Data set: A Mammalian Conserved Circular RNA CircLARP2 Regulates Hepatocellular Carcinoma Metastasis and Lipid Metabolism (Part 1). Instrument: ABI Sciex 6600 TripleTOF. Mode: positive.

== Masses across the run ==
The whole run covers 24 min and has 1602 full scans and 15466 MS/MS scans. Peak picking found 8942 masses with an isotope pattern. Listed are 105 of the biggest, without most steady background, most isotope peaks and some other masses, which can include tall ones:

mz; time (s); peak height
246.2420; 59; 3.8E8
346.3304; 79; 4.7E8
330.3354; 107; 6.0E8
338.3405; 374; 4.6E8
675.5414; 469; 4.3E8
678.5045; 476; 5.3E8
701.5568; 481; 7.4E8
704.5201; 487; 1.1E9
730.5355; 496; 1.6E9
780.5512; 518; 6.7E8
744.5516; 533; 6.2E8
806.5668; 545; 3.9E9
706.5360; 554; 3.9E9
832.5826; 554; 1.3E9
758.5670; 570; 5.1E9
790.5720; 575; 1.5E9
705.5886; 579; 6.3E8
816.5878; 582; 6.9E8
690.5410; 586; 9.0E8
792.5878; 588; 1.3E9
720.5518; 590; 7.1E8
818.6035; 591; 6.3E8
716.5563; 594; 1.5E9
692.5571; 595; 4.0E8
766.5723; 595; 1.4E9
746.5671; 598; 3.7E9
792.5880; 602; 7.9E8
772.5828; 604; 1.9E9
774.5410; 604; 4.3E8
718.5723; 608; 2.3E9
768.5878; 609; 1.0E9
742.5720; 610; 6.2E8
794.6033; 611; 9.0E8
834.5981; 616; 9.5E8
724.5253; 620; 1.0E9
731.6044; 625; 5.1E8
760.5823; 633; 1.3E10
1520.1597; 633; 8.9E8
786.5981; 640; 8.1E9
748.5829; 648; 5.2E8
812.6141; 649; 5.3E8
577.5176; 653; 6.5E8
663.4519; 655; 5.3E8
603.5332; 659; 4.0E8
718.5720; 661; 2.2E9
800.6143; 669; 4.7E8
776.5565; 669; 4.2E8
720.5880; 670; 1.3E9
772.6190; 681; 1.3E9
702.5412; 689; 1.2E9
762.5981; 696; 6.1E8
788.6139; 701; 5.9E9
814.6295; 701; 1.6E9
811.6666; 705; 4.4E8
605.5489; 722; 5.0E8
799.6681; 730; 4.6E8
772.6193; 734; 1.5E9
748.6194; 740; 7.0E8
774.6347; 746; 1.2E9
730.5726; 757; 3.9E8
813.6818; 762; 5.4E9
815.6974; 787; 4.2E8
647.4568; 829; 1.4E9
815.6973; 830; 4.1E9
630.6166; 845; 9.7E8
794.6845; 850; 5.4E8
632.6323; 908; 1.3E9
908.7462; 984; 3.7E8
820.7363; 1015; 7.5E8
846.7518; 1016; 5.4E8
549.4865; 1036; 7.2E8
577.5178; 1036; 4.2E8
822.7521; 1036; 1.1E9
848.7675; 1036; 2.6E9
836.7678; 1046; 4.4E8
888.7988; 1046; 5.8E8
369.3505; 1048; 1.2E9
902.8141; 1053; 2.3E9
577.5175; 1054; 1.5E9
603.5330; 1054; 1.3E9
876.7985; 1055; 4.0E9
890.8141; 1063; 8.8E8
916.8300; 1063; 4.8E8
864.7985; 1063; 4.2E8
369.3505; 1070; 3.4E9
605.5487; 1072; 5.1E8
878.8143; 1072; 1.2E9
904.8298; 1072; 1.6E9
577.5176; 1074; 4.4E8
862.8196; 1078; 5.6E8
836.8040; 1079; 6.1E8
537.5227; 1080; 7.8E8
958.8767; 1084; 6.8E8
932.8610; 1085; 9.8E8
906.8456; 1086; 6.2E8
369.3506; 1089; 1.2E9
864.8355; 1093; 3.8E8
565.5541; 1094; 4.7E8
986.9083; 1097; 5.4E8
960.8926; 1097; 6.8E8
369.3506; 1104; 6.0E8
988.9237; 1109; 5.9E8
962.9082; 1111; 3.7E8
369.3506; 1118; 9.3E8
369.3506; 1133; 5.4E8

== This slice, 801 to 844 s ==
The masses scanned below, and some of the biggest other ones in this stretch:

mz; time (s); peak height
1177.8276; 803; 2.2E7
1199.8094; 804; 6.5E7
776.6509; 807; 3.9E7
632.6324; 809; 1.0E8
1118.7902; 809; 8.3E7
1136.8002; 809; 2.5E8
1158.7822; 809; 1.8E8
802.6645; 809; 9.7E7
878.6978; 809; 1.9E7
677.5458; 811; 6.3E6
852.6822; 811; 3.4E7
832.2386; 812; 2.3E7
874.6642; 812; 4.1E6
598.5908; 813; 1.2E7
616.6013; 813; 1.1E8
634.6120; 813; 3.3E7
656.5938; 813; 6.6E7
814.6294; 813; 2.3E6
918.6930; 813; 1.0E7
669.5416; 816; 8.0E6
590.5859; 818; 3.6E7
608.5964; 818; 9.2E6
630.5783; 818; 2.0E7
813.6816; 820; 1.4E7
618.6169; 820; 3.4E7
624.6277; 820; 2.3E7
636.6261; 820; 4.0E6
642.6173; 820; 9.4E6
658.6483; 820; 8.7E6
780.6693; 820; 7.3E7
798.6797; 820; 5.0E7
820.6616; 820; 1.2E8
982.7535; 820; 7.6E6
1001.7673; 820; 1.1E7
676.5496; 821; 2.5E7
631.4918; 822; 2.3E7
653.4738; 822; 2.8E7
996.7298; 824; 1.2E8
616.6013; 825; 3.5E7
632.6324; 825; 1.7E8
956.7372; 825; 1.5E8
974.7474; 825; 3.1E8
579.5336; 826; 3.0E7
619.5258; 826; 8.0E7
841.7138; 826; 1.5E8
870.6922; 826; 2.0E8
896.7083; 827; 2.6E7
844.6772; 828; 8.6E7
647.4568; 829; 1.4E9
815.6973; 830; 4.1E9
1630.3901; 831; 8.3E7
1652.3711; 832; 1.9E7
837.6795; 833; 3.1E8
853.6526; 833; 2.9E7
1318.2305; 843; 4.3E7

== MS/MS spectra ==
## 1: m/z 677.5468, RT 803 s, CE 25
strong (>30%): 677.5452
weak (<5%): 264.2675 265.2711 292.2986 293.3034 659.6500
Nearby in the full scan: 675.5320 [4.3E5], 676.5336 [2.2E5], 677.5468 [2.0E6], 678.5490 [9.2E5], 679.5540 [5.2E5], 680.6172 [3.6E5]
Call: Composition C43H74NaO4+; not identified further. Another ion of the same compound would help confirm this.

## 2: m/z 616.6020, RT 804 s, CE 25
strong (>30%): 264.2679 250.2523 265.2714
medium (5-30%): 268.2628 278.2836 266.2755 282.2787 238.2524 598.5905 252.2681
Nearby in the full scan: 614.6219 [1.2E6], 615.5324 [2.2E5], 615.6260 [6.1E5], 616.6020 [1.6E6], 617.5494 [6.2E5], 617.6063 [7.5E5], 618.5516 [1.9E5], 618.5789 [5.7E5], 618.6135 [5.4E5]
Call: ceramide; Cer 41:2;O2; C41H79NO3; [M+H-H2O]+.
Peaks: 238.2524 C16H32N+; 250.2523 C17H32N+; 252.2681 C17H34N+; 264.2679 C18H34N+; 268.2628 C17H34NO+; 278.2836 C19H36N+; 282.2787 C18H36NO+; 598.5905 C41H76NO+ loss of H2O

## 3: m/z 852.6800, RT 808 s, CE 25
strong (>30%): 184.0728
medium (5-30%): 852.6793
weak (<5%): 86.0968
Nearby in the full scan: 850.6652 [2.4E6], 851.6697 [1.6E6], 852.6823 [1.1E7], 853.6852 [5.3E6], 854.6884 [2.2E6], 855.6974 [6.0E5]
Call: Ion C50H95NO7P+, likely [M+H]+ of C50H94NO7P; structure open. Class: Glycerophospholipids.
Peaks: 184.0728 C5H15NO4P+; 852.6793 C50H95NO7P+ (precursor)

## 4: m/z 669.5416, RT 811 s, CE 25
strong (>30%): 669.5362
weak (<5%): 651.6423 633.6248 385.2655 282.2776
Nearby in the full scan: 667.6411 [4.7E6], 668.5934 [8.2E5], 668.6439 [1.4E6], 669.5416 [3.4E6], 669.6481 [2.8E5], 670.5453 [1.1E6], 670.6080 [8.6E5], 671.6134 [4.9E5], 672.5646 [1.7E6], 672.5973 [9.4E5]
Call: Reads as inorganic or metal-containing ion.

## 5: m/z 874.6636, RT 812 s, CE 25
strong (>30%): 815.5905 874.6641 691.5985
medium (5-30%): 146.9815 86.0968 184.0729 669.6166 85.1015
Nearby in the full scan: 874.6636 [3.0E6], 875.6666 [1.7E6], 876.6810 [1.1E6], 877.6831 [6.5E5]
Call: Elutes with scan 3, and together they fit one molecule, C50H94NO7P, as [M+H]+ there and [M+Na]+ here. Likely the lipid PC O-42:4 (C50H94NO7P, [M+Na]+). Another ion of the same compound would help confirm this.
Peaks: 85.1015 C6H13+; 86.0968 C5H12N+; 146.9815 C2H5NaO4P+; 815.5905 C47H85NaO7P+ loss of C3H9N; 874.6641 C50H94NNaO7P+ (precursor)

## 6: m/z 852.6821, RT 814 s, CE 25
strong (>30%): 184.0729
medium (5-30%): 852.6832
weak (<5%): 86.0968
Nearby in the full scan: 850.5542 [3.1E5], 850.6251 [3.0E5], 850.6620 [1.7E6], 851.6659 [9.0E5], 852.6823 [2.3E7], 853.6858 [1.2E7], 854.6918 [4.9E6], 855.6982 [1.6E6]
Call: Comes out with scan 5, and the two masses fit one molecule, C50H94NO7P, as [M+Na]+ there and [M+H]+ here. So this ion is probably C50H95NO7P+.
Peaks: 184.0729 C5H15NO4P+; 852.6832 C50H95NO7P+ (precursor)

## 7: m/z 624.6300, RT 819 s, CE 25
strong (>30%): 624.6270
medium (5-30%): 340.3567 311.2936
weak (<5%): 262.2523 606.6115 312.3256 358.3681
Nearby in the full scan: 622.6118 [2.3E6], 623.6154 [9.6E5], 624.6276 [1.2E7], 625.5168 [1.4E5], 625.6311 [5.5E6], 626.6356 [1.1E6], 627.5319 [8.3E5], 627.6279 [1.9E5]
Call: Ion C40H82NO3+, likely [M+H]+ of C40H81NO3; structure open.
Peaks: 262.2523 C18H32N+; 311.2936 C20H39O2+; 312.3256 C20H42NO+; 340.3567 C22H46NO+; 358.3681 C22H48NO2+; 624.6270 C40H82NO3+ (precursor)

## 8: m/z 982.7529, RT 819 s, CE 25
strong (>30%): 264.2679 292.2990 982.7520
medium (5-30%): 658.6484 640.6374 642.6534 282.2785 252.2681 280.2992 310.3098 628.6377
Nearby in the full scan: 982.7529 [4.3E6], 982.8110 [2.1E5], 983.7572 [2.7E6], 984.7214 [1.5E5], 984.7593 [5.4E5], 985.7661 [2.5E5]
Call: Likely the lipid Hex2Cer 44:2;O2 (C56H105NO13, [M+H-H2O]+).
Peaks: 252.2681 C17H34N+; 264.2679 C18H34N+; 280.2992 C19H38N+; 282.2785 C18H36NO+; 292.2990 C20H38N+; 310.3098 C20H40NO+; 628.6377 C43H82NO+; 642.6534 C44H84NO+; 658.6484 C44H84NO2+; 982.7520 C56H104NO12+ (precursor)

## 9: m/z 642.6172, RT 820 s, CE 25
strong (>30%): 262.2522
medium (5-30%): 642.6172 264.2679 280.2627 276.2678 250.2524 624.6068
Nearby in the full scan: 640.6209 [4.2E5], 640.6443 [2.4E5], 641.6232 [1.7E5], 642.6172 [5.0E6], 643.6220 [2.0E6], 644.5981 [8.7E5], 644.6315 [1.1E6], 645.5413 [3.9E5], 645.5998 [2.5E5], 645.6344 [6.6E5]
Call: A weak lead: Cer 43:3;O2, C43H81NO3, [M+H-H2O]+.
Peaks: 250.2524 C17H32N+; 262.2522 C18H32N+; 264.2679 C18H34N+; 276.2678 C19H34N+; 280.2627 C18H34NO+; 624.6068 C43H78NO+ loss of H2O; 642.6172 C43H80NO2+ (precursor)

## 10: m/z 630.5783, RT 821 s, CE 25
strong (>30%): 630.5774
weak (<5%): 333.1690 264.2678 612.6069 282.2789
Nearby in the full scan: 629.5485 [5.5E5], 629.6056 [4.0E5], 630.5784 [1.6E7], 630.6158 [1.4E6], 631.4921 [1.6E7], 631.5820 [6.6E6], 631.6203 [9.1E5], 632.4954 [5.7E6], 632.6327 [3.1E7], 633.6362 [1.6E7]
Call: Composition C39H77NNaO3+; not identified further. Another ion of the same compound would help confirm this.

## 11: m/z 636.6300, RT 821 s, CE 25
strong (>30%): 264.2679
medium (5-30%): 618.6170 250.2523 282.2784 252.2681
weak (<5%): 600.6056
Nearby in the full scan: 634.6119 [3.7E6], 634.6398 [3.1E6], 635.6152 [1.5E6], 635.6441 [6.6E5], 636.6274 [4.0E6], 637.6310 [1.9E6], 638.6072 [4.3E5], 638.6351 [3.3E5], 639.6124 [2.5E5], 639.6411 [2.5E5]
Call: [M+H]+ of Cer 18:1;O2/23:0, C41H81NO3 (rule-based lipid annotation).
Peaks: 250.2523 C17H32N+; 252.2681 C17H34N+; 264.2679 C18H34N+; 282.2784 C18H36NO+; 618.6170 C41H80NO2+ loss of H2O

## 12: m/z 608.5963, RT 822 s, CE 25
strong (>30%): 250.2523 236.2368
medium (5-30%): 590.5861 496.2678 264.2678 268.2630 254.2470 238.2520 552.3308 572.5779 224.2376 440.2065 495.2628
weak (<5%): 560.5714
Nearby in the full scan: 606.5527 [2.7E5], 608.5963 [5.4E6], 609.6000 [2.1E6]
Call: Ion C39H78NO3+, likely [M+H]+ of C39H77NO3; structure open. Class: Sphingolipids.
Peaks: 224.2376 C15H30N+; 236.2368 C16H30N+; 238.2520 C16H32N+; 250.2523 C17H32N+; 254.2470 C16H32NO+; 264.2678 C18H34N+; 268.2630 C17H34NO+; 572.5779 C39H74NO+ loss of 2 H2O; 590.5861 C39H76NO2+ loss of H2O

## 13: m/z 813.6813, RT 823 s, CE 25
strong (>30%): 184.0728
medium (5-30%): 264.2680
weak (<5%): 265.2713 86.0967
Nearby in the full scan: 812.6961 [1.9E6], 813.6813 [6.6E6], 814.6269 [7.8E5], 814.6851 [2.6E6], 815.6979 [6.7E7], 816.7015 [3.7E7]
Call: SM 42:2;O2, C47H93N2O6P, [M+H]+; sphingomyelin by its class-specific fragments. Only the total of carbons and double bonds is known.
Peaks: 184.0728 C5H15NO4P+; 264.2680 C18H34N+

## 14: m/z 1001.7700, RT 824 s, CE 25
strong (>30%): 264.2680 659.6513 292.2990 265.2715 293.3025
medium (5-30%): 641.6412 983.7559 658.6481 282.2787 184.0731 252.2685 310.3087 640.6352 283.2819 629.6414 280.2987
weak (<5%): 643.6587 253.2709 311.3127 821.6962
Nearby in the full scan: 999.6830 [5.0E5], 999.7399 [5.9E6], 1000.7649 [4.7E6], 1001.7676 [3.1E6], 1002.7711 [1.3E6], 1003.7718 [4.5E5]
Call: Tentative composition C56H106NO13+. The selected precursor is its M+1 isotope peak.

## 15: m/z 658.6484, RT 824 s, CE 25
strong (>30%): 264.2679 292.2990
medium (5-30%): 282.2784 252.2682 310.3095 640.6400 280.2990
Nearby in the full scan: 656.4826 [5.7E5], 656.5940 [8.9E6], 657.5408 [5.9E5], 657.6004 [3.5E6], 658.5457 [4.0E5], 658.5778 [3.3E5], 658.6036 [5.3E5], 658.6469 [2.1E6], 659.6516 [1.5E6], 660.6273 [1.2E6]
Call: Appears at about the same time as scan 8, which has this ion among its fragments, so it may be a piece broken off in the ion source. Going by this scan only: Composition C44H84NO2+; not identified further. Class: Sphingolipids.
Peaks: 252.2682 C17H34N+; 264.2679 C18H34N+; 280.2990 C19H38N+; 282.2784 C18H36NO+; 292.2990 C20H38N+; 640.6400 C44H82NO+ loss of H2O

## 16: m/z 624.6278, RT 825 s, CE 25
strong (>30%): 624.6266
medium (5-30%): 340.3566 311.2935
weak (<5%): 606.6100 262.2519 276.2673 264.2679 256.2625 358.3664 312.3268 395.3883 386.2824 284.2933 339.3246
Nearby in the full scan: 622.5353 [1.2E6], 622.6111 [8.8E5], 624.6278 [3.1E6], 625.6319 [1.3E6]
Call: Ion C40H82NO3+, likely [M+H]+ of C40H81NO3; structure open.

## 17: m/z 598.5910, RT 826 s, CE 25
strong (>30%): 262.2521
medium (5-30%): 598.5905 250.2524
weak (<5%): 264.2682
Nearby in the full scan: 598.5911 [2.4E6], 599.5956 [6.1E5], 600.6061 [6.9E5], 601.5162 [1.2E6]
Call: This mass peaks at the same time as that of scan 2, and the two masses fit one molecule, C41H79NO3, as [M+H-H2O]+ there and [M+H-2H2O]+ here. So this ion is probably C41H76NO+.
Peaks: 250.2524 C17H32N+; 262.2521 C18H32N+; 598.5905 C41H76NO+ (precursor)

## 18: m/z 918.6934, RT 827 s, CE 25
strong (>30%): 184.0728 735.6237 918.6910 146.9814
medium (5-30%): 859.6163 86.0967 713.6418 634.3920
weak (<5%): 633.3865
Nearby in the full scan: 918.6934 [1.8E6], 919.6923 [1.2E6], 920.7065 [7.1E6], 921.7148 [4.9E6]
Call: Composition C54H97NO8P+; not identified further. This scan alone may not settle the call.

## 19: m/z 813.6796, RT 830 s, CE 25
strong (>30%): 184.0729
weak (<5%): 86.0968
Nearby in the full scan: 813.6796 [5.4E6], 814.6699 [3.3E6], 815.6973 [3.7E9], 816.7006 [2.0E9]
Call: sphingomyelin; SM 42:2;O2; C47H93N2O6P; [M+H]+. Sum composition; the individual chains are not resolved.
Peaks: 184.0729 C5H15NO4P+

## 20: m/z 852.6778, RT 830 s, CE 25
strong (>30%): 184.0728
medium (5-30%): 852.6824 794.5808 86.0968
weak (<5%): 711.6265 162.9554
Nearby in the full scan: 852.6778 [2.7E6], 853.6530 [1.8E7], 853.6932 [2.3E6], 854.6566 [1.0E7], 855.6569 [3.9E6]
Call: This mass peaks at the same time as that of scan 5, and the two masses fit one molecule, C50H94NO7P, as [M+Na]+ there and [M+H]+ here. That would make the ion C50H95NO7P+.
Peaks: 86.0968 C5H12N+; 184.0728 C5H15NO4P+; 711.6265 C47H83O4+; 852.6824 C50H95NO7P+ (precursor)

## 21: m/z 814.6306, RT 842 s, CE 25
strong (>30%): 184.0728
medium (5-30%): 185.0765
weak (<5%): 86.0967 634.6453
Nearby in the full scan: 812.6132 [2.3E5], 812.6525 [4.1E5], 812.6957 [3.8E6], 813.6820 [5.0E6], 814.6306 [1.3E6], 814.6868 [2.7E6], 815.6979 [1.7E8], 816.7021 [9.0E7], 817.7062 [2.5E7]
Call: Ion C46H89NO8P+, likely [M+H]+ of C46H88NO8P; structure open. Class: Glycerophospholipids.
Peaks: 184.0728 C5H15NO4P+

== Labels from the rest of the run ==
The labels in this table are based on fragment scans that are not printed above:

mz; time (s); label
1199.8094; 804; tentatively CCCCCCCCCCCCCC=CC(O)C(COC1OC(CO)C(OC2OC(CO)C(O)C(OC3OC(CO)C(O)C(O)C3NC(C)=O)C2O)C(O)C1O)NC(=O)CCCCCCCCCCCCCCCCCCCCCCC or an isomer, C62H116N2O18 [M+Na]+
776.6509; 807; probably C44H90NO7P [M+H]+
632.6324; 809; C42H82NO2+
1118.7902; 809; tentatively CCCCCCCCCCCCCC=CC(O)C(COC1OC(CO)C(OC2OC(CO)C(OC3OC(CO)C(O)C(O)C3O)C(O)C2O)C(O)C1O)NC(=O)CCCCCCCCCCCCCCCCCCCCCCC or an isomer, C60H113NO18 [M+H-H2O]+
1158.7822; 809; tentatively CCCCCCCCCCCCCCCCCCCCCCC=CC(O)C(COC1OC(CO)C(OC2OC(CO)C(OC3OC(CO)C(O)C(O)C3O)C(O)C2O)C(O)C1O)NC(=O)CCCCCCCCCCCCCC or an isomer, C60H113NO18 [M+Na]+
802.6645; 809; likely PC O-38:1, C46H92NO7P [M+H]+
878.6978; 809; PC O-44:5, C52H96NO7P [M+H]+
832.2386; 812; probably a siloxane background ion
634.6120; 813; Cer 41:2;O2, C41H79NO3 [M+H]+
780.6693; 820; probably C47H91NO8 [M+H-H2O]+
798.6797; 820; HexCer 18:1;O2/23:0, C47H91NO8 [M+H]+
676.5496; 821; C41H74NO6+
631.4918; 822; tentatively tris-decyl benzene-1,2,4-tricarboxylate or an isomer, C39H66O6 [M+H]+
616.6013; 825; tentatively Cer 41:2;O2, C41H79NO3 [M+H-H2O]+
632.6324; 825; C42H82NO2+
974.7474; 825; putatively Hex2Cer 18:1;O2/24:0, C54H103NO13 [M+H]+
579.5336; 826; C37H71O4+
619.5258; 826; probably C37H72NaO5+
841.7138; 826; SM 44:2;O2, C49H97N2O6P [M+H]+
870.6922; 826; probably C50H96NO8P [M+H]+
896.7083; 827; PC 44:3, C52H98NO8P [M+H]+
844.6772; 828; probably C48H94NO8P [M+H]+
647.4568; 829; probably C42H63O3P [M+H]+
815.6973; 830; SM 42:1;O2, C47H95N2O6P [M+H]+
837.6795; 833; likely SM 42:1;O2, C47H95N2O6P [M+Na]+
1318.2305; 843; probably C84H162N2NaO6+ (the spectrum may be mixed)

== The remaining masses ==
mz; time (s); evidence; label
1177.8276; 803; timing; probably [M+H]+ of the molecule that gives 1199.8094 (C62H116N2O18)
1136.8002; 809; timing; probably [M+H]+ of the molecule that gives 1158.7822 (C60H113NO18)
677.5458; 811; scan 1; probably C43H74NaO4+
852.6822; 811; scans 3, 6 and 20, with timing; probably [M+H]+ of the molecule that gives 874.6642 (likely PC O-42:4)
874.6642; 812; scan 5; likely PC O-42:4, C50H94NO7P [M+Na]+
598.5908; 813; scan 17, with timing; probably [M+H-2H2O]+ of the molecule that gives 634.6120 (Cer 41:2;O2)
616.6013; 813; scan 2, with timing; probably [M+H-H2O]+ of the molecule that gives 634.6120 (Cer 41:2;O2)
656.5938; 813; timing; probably [M+Na]+ of the molecule that gives 634.6120 (Cer 41:2;O2)
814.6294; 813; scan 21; probably C46H88NO8P [M+H]+
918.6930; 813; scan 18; probably C54H97NO8P+
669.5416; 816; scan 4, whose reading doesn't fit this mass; no label
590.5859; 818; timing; probably [M+H-H2O]+ of the molecule that gives 608.5964 (C39H77NO3)
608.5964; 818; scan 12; probably C39H77NO3 [M+H]+
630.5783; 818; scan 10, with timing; probably [M+Na]+ of the molecule that gives 608.5964 (C39H77NO3)
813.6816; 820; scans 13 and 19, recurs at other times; SM 42:2;O2, C47H93N2O6P [M+H]+ (perhaps background, or a peak's tail)
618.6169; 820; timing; probably [M+H-H2O]+ of the molecule that gives 636.6261 (Cer 18:1;O2/23:0)
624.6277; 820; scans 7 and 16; probably C40H81NO3 [M+H]+
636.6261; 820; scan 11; Cer 18:1;O2/23:0, C41H81NO3 [M+H]+
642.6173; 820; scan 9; tentatively Cer 43:3;O2, C43H81NO3 [M+H-H2O]+
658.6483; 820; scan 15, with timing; C44H84NO2+, probably an in-source fragment of the molecule that gives 982.7535 (likely Hex2Cer 44:2;O2)
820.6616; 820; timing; probably [M+Na]+ of the molecule that gives 798.6797 (HexCer 18:1;O2/23:0)
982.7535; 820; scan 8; likely Hex2Cer 44:2;O2, C56H105NO13 [M+H-H2O]+
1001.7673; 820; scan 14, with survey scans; probably an isotope peak of 1000.7643
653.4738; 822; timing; probably [M+Na]+ of the molecule that gives 631.4918 (tentatively tris-decyl benzene-1,2,4-tricarboxylate or an isomer)
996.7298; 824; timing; probably [M+Na]+ of the molecule that gives 974.7474 (putatively Hex2Cer 18:1;O2/24:0)
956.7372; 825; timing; probably [M+H-H2O]+ of the molecule that gives 974.7474 (putatively Hex2Cer 18:1;O2/24:0)
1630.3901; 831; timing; probably [2M+H]+ of the molecule that gives 815.6973 (SM 42:1;O2)
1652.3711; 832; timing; probably [2M+Na]+ of the molecule that gives 815.6973 (SM 42:1;O2)
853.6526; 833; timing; probably [M+K]+ of the molecule that gives 837.6795 (likely SM 42:1;O2)

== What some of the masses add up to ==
- At 804 s, 2 masses probably come from one molecule, tentatively CCCCCCCCCCCCCC=CC(O)C(COC1OC(CO)C(OC2OC(CO)C(O)C(OC3OC(CO)C(O)C(O)C3NC(C)=O)C2O)C(O)C1O)NC(=O)CCCCCCCCCCCCCCCCCCCCCCC or an isomer (C62H116N2O18): 1199.8094 [M+Na]+ and 1177.8276 [M+H]+.
- At 809 s, 2 masses probably come from one molecule, tentatively CCCCCCCCCCCCCCCCCCCCCCC=CC(O)C(COC1OC(CO)C(OC2OC(CO)C(OC3OC(CO)C(O)C(O)C3O)C(O)C2O)C(O)C1O)NC(=O)CCCCCCCCCCCCCC or an isomer (C60H113NO18): 1158.7822 [M+Na]+ and 1136.8002 [M+H]+.
- At 812 s, 2 masses probably come from one molecule, likely PC O-42:4 (C50H94NO7P): 874.6642 [M+Na]+ and 852.6822 [M+H]+.
- At 813 s, 4 masses probably come from one molecule, Cer 41:2;O2 (C41H79NO3): 634.6120 [M+H]+, 656.5938 [M+Na]+, 616.6013 [M+H-H2O]+ and 598.5908 [M+H-2H2O]+.
- At 818 s, 3 masses probably come from one molecule, C39H77NO3: 608.5964 [M+H]+, 630.5783 [M+Na]+ and 590.5859 [M+H-H2O]+.
- At 820 s, 2 masses probably come from one molecule, Cer 18:1;O2/23:0 (C41H81NO3): 636.6261 [M+H]+ and 618.6169 [M+H-H2O]+.
- At 820 s, 2 masses probably come from one molecule, HexCer 18:1;O2/23:0 (C47H91NO8): 798.6797 [M+H]+ and 820.6616 [M+Na]+.
- At 820 s, 2 masses probably come from one molecule, likely Hex2Cer 44:2;O2 (C56H105NO13): 982.7535 [M+H-H2O]+ and 658.6483 fragment.
- At 822 s, 2 masses probably come from one molecule, tentatively tris-decyl benzene-1,2,4-tricarboxylate or an isomer (C39H66O6): 631.4918 [M+H]+ and 653.4738 [M+Na]+.
- At 825 s, 3 masses probably come from one molecule, putatively Hex2Cer 18:1;O2/24:0 (C54H103NO13): 974.7474 [M+H]+, 996.7298 [M+Na]+ and 956.7372 [M+H-H2O]+.
- At 830 s, 3 masses probably come from one molecule, SM 42:1;O2 (C47H95N2O6P): 815.6973 [M+H]+, 1630.3901 [2M+H]+ and 1652.3711 [2M+Na]+.
- At 833 s, 2 masses probably come from one molecule, likely SM 42:1;O2 (C47H95N2O6P): 837.6795 [M+Na]+ and 853.6526 [M+K]+.